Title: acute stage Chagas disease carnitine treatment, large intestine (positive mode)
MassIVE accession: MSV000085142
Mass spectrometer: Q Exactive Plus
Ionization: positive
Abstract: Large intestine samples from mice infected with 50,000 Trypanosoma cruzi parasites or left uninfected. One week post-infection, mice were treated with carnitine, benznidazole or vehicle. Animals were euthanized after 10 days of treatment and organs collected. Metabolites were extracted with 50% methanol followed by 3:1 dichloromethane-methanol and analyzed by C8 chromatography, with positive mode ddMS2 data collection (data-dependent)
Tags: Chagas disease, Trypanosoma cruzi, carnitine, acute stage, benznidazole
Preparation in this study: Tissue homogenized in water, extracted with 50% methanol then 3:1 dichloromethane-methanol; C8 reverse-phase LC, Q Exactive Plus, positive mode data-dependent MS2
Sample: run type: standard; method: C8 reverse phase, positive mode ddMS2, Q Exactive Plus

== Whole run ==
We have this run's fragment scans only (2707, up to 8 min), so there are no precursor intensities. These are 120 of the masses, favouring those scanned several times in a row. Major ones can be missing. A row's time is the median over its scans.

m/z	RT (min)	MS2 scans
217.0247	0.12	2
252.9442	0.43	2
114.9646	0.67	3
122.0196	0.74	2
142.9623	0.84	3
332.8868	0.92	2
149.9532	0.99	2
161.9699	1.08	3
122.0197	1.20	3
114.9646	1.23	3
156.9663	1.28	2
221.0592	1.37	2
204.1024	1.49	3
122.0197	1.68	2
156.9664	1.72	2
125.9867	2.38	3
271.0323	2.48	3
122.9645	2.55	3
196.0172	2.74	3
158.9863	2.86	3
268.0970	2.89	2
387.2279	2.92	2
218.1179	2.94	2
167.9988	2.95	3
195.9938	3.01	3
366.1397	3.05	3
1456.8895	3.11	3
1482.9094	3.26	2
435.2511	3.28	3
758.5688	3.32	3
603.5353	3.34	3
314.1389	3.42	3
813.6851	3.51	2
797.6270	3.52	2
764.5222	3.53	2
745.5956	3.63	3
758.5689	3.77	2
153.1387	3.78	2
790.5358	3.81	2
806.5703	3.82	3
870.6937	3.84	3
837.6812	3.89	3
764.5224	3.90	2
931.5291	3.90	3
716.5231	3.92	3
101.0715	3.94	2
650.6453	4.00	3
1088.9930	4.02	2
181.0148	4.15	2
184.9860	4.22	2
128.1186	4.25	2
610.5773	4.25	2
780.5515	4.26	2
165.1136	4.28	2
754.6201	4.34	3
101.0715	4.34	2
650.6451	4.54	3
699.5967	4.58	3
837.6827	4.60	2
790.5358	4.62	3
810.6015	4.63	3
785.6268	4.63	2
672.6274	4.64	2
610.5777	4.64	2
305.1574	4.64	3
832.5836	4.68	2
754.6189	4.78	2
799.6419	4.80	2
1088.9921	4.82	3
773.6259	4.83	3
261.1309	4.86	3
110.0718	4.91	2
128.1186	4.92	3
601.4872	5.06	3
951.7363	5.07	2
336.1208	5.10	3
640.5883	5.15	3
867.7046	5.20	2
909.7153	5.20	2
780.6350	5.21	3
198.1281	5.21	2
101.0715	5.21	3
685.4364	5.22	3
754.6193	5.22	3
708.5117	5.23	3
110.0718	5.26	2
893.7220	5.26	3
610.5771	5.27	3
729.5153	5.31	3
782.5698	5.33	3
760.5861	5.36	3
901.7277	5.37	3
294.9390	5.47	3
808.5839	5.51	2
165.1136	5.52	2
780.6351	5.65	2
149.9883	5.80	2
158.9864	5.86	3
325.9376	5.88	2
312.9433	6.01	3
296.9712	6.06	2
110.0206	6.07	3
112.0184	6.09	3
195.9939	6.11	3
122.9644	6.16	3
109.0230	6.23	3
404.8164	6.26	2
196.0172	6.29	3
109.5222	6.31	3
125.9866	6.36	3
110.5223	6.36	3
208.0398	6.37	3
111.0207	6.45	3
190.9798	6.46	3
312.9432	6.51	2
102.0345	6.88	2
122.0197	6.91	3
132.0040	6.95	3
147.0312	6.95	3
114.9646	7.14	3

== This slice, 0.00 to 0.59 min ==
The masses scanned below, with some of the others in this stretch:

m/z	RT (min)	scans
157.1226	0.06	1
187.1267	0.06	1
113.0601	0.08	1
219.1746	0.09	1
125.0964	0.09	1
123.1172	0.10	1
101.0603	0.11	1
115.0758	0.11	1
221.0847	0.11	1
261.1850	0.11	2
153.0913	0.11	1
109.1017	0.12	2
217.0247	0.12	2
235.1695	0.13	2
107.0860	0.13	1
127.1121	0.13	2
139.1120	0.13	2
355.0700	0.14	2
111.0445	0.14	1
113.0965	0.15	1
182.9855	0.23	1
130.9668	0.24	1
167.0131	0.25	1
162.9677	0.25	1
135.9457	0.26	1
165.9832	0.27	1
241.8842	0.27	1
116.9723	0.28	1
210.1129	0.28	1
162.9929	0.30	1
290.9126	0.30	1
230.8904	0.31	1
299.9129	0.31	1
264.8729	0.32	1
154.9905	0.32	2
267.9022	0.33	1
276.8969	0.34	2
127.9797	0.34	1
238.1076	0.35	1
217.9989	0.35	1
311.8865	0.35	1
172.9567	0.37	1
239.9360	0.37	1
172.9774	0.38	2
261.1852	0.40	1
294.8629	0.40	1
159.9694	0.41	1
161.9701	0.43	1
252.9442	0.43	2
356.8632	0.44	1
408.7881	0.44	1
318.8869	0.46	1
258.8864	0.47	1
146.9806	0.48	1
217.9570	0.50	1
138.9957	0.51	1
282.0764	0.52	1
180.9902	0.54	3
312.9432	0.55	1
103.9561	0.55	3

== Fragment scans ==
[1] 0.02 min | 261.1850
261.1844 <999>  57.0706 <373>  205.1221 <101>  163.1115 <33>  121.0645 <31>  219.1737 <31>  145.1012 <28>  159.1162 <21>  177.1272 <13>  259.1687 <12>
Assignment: C17H25O2+; most likely C17H24O2 as [M+H]+. No structure assigned.
Fragment ions: 261.1844 C17H25O2+ (precursor); 205.1221 C13H17O2+; 163.1115 C11H15O+; 159.1162 C12H15+; 145.1012 C11H13+; 121.0645 C8H9O+; 57.0706 C4H9+

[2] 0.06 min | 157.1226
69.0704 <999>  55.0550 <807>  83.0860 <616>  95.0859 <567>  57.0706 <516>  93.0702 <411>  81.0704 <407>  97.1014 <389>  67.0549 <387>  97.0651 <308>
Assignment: C9H17O2+; most likely C9H16O2 as [M+H]+. No structure assigned.
Fragment ions: 97.1014 C7H13+; 97.0651 C6H9O+; 95.0859 C7H11+; 93.0702 C7H9+; 83.0860 C6H11+; 81.0704 C6H9+; 69.0704 C5H9+; 67.0549 C5H7+; 57.0706 C4H9+; 55.0550 C4H7+
Candidates for C9H16O2 [M+H]+, with the chance of each: Hept-trans-2-en-1-yl acetate, CCCCC=CCOC(C)=O 7%; hex-2-en-1-yl propanoate, CCCC=CCOC(=O)CC 6%; Delta-nonalactone, CCCCC1CCCC(=O)O1 4%; Allyl hexanoate, C=CCOC(=O)CCCCC 3%; something else 80%

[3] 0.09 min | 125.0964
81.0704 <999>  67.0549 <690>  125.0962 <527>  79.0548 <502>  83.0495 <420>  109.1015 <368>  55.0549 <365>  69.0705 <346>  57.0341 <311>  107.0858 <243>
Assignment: Composition C8H13O+; not identified further.
Fragment ions: 125.0962 C8H13O+ (precursor); 107.0858 C8H11+; 83.0495 C5H7O+; 81.0704 C6H9+; 79.0548 C6H7+; 69.0705 C5H9+; 67.0549 C5H7+; 57.0341 C3H5O+; 55.0549 C4H7+

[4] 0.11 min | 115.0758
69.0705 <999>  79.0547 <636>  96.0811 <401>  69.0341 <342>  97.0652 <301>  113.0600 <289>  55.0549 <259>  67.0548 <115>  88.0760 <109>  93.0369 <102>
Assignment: C6H11O2+; most likely C6H10O2 as [M+H]+. No structure assigned.
Fragment ions: 97.0652 C6H9O+; 79.0547 C6H7+; 69.0705 C5H9+; 69.0341 C4H5O+; 67.0548 C5H7+; 55.0549 C4H7+
Candidates for C6H10O2 [M+H]+, with the chance of each: 3-hexenoic acid, CCC=CCC(=O)O 6%; 4-hydroxyhexenal, CCC(O)C=CC=O 4%; something else 90%

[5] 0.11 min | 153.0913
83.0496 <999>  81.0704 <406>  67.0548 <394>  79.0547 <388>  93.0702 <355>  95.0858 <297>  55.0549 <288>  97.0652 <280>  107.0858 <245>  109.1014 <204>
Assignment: Composition C9H13O2+; not identified further.
Fragment ions: 109.1014 C8H13+; 107.0858 C8H11+; 97.0652 C6H9O+; 95.0858 C7H11+; 93.0702 C7H9+; 83.0496 C5H7O+; 81.0704 C6H9+; 79.0547 C6H7+; 67.0548 C5H7+; 55.0549 C4H7+

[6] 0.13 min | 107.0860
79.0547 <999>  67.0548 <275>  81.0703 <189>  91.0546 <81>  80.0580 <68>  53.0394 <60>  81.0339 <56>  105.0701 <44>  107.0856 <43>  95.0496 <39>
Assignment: Tentative composition C8H11+.
Fragment ions: 107.0856 C8H11+ (precursor); 91.0546 C7H7+; 81.0703 C6H9+; 79.0547 C6H7+; 67.0548 C5H7+; 53.0394 C4H5+

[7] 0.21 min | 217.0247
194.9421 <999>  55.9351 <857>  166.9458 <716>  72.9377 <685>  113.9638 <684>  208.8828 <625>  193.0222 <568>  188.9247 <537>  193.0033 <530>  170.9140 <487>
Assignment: Likely inorganic or metal-containing ion.

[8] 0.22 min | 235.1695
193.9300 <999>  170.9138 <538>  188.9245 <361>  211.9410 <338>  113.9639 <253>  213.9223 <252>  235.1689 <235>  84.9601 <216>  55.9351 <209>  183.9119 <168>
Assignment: Tentative composition C15H23O2+. This scan alone may not settle the call. Some main peaks are unassigned, so the spectrum may be mixed.

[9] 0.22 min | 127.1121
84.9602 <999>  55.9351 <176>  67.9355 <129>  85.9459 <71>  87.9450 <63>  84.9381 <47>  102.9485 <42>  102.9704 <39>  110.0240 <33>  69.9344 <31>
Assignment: Tentative composition C8H15O+. This scan alone may not settle the call. Some main peaks are unassigned, so the spectrum may be mixed.

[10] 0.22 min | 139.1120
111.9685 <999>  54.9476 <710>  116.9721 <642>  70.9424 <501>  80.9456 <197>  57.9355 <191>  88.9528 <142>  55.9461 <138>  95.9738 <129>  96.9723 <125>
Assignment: Appears at about the same time as scan 2, and the two masses fit one molecule, C9H16O2, as [M+H]+ there and [M+H-H2O]+ here. Going by this scan only: Likely inorganic or metal-containing ion.

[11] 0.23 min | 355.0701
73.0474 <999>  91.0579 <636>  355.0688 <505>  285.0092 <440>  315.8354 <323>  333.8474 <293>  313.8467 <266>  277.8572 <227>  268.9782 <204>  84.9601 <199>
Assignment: Likely inorganic or metal-containing ion.

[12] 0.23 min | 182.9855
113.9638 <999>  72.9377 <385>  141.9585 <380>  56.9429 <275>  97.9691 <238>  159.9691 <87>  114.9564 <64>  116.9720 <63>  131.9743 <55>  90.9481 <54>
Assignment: Likely inorganic or metal-containing ion.

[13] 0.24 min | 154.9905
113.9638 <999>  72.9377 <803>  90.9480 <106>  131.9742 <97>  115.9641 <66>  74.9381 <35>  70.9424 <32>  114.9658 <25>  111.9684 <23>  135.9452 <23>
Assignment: Likely inorganic or metal-containing ion.

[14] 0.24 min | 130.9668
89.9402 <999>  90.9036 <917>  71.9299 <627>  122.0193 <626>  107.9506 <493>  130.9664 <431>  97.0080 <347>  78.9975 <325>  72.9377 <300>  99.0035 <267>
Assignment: Reads as iron adduct ion (FeC2H5NO2+).

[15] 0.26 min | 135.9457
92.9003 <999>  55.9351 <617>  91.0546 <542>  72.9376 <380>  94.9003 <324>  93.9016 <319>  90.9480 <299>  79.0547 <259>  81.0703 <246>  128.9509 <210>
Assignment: Unknown.

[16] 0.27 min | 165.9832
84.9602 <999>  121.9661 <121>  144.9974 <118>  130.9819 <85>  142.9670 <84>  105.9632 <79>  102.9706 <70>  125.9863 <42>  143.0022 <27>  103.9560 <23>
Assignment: Likely inorganic or metal-containing ion.

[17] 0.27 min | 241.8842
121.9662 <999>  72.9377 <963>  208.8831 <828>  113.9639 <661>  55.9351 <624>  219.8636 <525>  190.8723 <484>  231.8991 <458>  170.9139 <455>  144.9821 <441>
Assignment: Likely inorganic or metal-containing ion.

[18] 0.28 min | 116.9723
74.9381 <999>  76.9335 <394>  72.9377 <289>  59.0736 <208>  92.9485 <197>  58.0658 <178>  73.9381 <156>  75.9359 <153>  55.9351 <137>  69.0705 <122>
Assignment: Likely inorganic or metal-containing ion.

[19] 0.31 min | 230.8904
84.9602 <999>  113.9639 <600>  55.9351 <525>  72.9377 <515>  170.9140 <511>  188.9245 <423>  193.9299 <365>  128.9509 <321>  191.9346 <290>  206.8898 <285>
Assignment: Likely inorganic or metal-containing ion.

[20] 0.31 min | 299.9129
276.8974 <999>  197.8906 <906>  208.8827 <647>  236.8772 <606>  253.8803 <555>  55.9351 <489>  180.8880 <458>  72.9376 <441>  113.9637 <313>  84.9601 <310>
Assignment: Likely inorganic or metal-containing ion.

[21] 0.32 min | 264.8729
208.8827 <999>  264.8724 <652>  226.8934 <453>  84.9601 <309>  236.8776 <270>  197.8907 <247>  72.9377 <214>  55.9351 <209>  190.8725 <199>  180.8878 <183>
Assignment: Likely inorganic or metal-containing ion.

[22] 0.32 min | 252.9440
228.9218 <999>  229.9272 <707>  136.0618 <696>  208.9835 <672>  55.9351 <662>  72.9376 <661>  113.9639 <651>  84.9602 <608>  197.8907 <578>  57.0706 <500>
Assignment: Likely inorganic or metal-containing ion.

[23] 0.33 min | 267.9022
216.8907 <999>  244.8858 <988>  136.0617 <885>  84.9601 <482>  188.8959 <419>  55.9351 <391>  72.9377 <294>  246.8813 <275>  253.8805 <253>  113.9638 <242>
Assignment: Likely inorganic or metal-containing ion.

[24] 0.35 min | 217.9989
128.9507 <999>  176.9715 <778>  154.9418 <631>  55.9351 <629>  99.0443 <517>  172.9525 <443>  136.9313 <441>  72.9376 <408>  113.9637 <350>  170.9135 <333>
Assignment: Likely inorganic or metal-containing ion.

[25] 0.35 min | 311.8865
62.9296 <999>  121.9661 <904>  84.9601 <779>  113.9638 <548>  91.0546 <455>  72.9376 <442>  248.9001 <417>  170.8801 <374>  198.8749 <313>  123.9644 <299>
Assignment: Likely inorganic or metal-containing ion.

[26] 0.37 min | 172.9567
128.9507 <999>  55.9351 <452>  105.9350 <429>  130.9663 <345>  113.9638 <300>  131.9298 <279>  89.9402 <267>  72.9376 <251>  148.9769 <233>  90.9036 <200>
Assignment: Likely inorganic or metal-containing ion.

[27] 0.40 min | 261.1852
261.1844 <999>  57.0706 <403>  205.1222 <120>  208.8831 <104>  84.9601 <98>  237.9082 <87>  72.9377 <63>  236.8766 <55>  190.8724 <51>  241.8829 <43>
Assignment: C17H25O2+; most likely C17H24O2 as [M+H]+. No structure assigned.
Fragment ions: 261.1844 C17H25O2+ (precursor); 205.1222 C13H17O2+; 57.0706 C4H9+

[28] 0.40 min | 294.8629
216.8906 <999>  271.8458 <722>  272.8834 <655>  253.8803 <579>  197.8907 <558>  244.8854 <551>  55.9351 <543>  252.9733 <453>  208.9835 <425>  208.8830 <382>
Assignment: Likely inorganic or metal-containing ion.

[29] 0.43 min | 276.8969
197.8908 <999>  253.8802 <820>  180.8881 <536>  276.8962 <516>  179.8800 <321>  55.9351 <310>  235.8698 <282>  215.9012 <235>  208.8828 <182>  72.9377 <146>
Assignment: Likely inorganic or metal-containing ion.

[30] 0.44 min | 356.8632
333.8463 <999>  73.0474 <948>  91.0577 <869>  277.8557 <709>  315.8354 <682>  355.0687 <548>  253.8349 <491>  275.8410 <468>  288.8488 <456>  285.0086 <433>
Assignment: Likely inorganic or metal-containing ion.

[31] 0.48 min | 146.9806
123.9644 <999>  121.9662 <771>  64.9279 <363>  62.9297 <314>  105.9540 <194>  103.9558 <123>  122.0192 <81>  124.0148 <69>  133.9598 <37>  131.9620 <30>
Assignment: Likely inorganic or metal-containing ion.

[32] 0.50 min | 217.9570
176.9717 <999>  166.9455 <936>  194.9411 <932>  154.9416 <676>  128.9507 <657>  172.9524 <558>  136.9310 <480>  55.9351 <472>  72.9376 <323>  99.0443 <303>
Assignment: Likely inorganic or metal-containing ion.

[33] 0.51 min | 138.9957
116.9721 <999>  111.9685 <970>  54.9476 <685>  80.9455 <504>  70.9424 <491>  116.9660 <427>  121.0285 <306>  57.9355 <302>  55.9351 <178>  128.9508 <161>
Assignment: Likely inorganic or metal-containing ion.

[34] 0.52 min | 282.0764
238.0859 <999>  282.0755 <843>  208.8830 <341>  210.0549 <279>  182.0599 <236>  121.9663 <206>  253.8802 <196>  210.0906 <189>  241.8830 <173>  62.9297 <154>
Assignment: C16H12NO4+; most likely C16H11NO4 as [M+H]+. No structure assigned.

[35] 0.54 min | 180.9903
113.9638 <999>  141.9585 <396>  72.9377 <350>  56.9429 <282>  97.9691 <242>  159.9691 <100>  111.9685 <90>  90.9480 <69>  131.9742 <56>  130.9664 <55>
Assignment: Likely inorganic or metal-containing ion.

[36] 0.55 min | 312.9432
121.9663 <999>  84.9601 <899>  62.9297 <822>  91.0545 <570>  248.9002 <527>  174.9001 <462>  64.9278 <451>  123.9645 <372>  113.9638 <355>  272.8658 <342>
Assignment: Likely inorganic or metal-containing ion.

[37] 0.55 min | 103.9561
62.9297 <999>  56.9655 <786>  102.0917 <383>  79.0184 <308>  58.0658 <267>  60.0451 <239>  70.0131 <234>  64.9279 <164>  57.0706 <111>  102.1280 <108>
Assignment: No confident match or formula.

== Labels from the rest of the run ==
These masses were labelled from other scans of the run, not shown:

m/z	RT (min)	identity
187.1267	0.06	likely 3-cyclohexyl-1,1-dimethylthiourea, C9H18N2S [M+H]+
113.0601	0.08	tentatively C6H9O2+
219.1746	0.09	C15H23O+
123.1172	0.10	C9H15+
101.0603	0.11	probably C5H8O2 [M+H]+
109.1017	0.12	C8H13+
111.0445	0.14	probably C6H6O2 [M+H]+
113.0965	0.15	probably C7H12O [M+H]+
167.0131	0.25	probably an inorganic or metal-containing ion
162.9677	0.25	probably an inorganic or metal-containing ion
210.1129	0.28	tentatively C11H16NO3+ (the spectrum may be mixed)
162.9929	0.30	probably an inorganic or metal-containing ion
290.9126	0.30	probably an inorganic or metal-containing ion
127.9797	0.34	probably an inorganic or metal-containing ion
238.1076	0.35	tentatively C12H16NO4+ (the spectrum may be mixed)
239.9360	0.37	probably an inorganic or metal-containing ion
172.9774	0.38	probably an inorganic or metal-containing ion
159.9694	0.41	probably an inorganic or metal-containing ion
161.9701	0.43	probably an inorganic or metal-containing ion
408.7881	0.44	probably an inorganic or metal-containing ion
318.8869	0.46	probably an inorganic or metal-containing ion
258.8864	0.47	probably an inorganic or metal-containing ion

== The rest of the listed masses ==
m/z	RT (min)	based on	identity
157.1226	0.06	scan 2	probably C9H16O2 [M+H]+
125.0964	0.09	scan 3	C8H13O+
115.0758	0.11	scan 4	probably C6H10O2 [M+H]+
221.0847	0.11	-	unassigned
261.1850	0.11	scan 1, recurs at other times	probably C17H24O2 [M+H]+ (perhaps background, or a peak's tail)
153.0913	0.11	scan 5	C9H13O2+
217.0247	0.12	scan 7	probably an inorganic or metal-containing ion
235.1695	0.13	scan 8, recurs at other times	tentatively C15H23O2+ (the spectrum may be mixed) (perhaps background, or a peak's tail)
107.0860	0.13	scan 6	tentatively C8H11+
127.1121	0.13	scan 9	tentatively C8H15O+ (the spectrum may be mixed)
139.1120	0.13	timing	probably [M+H-H2O]+ of the molecule that gives 157.1226 (C9H16O2)
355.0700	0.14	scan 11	probably an inorganic or metal-containing ion
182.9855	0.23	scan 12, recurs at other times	probably an inorganic or metal-containing ion (perhaps background, or a peak's tail)
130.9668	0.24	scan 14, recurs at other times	probably an iron adduct ion (perhaps background, or a peak's tail)
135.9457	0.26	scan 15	unassigned
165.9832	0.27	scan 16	probably an inorganic or metal-containing ion
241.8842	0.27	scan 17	probably an inorganic or metal-containing ion
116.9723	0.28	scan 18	probably an inorganic or metal-containing ion
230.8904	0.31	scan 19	probably an inorganic or metal-containing ion
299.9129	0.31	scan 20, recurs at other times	probably an inorganic or metal-containing ion (perhaps background, or a peak's tail)
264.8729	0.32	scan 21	probably an inorganic or metal-containing ion
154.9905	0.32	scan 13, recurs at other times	probably an inorganic or metal-containing ion (perhaps background, or a peak's tail)
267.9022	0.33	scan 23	probably an inorganic or metal-containing ion
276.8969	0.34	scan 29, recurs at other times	probably an inorganic or metal-containing ion (perhaps background, or a peak's tail)
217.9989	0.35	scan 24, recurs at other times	probably an inorganic or metal-containing ion (perhaps background, or a peak's tail)
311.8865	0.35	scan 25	probably an inorganic or metal-containing ion
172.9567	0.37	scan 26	probably an inorganic or metal-containing ion
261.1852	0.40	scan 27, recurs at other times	probably C17H24O2 [M+H]+ (perhaps background, or a peak's tail)
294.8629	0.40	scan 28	probably an inorganic or metal-containing ion
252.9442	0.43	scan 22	probably an inorganic or metal-containing ion
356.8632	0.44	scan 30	probably an inorganic or metal-containing ion
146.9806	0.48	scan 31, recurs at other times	probably an inorganic or metal-containing ion (perhaps background, or a peak's tail)
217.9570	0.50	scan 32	probably an inorganic or metal-containing ion
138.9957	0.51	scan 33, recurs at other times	probably an inorganic or metal-containing ion (perhaps background, or a peak's tail)
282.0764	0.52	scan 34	probably C16H11NO4 [M+H]+
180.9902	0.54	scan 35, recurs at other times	probably an inorganic or metal-containing ion (perhaps background, or a peak's tail)
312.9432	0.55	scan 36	probably an inorganic or metal-containing ion
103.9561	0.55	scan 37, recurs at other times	unassigned (perhaps background, or a peak's tail)

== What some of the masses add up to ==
- At 0.06 min, 2 masses probably come from one molecule, C9H16O2: 157.1226 [M+H]+ and 139.1120 [M+H-H2O]+.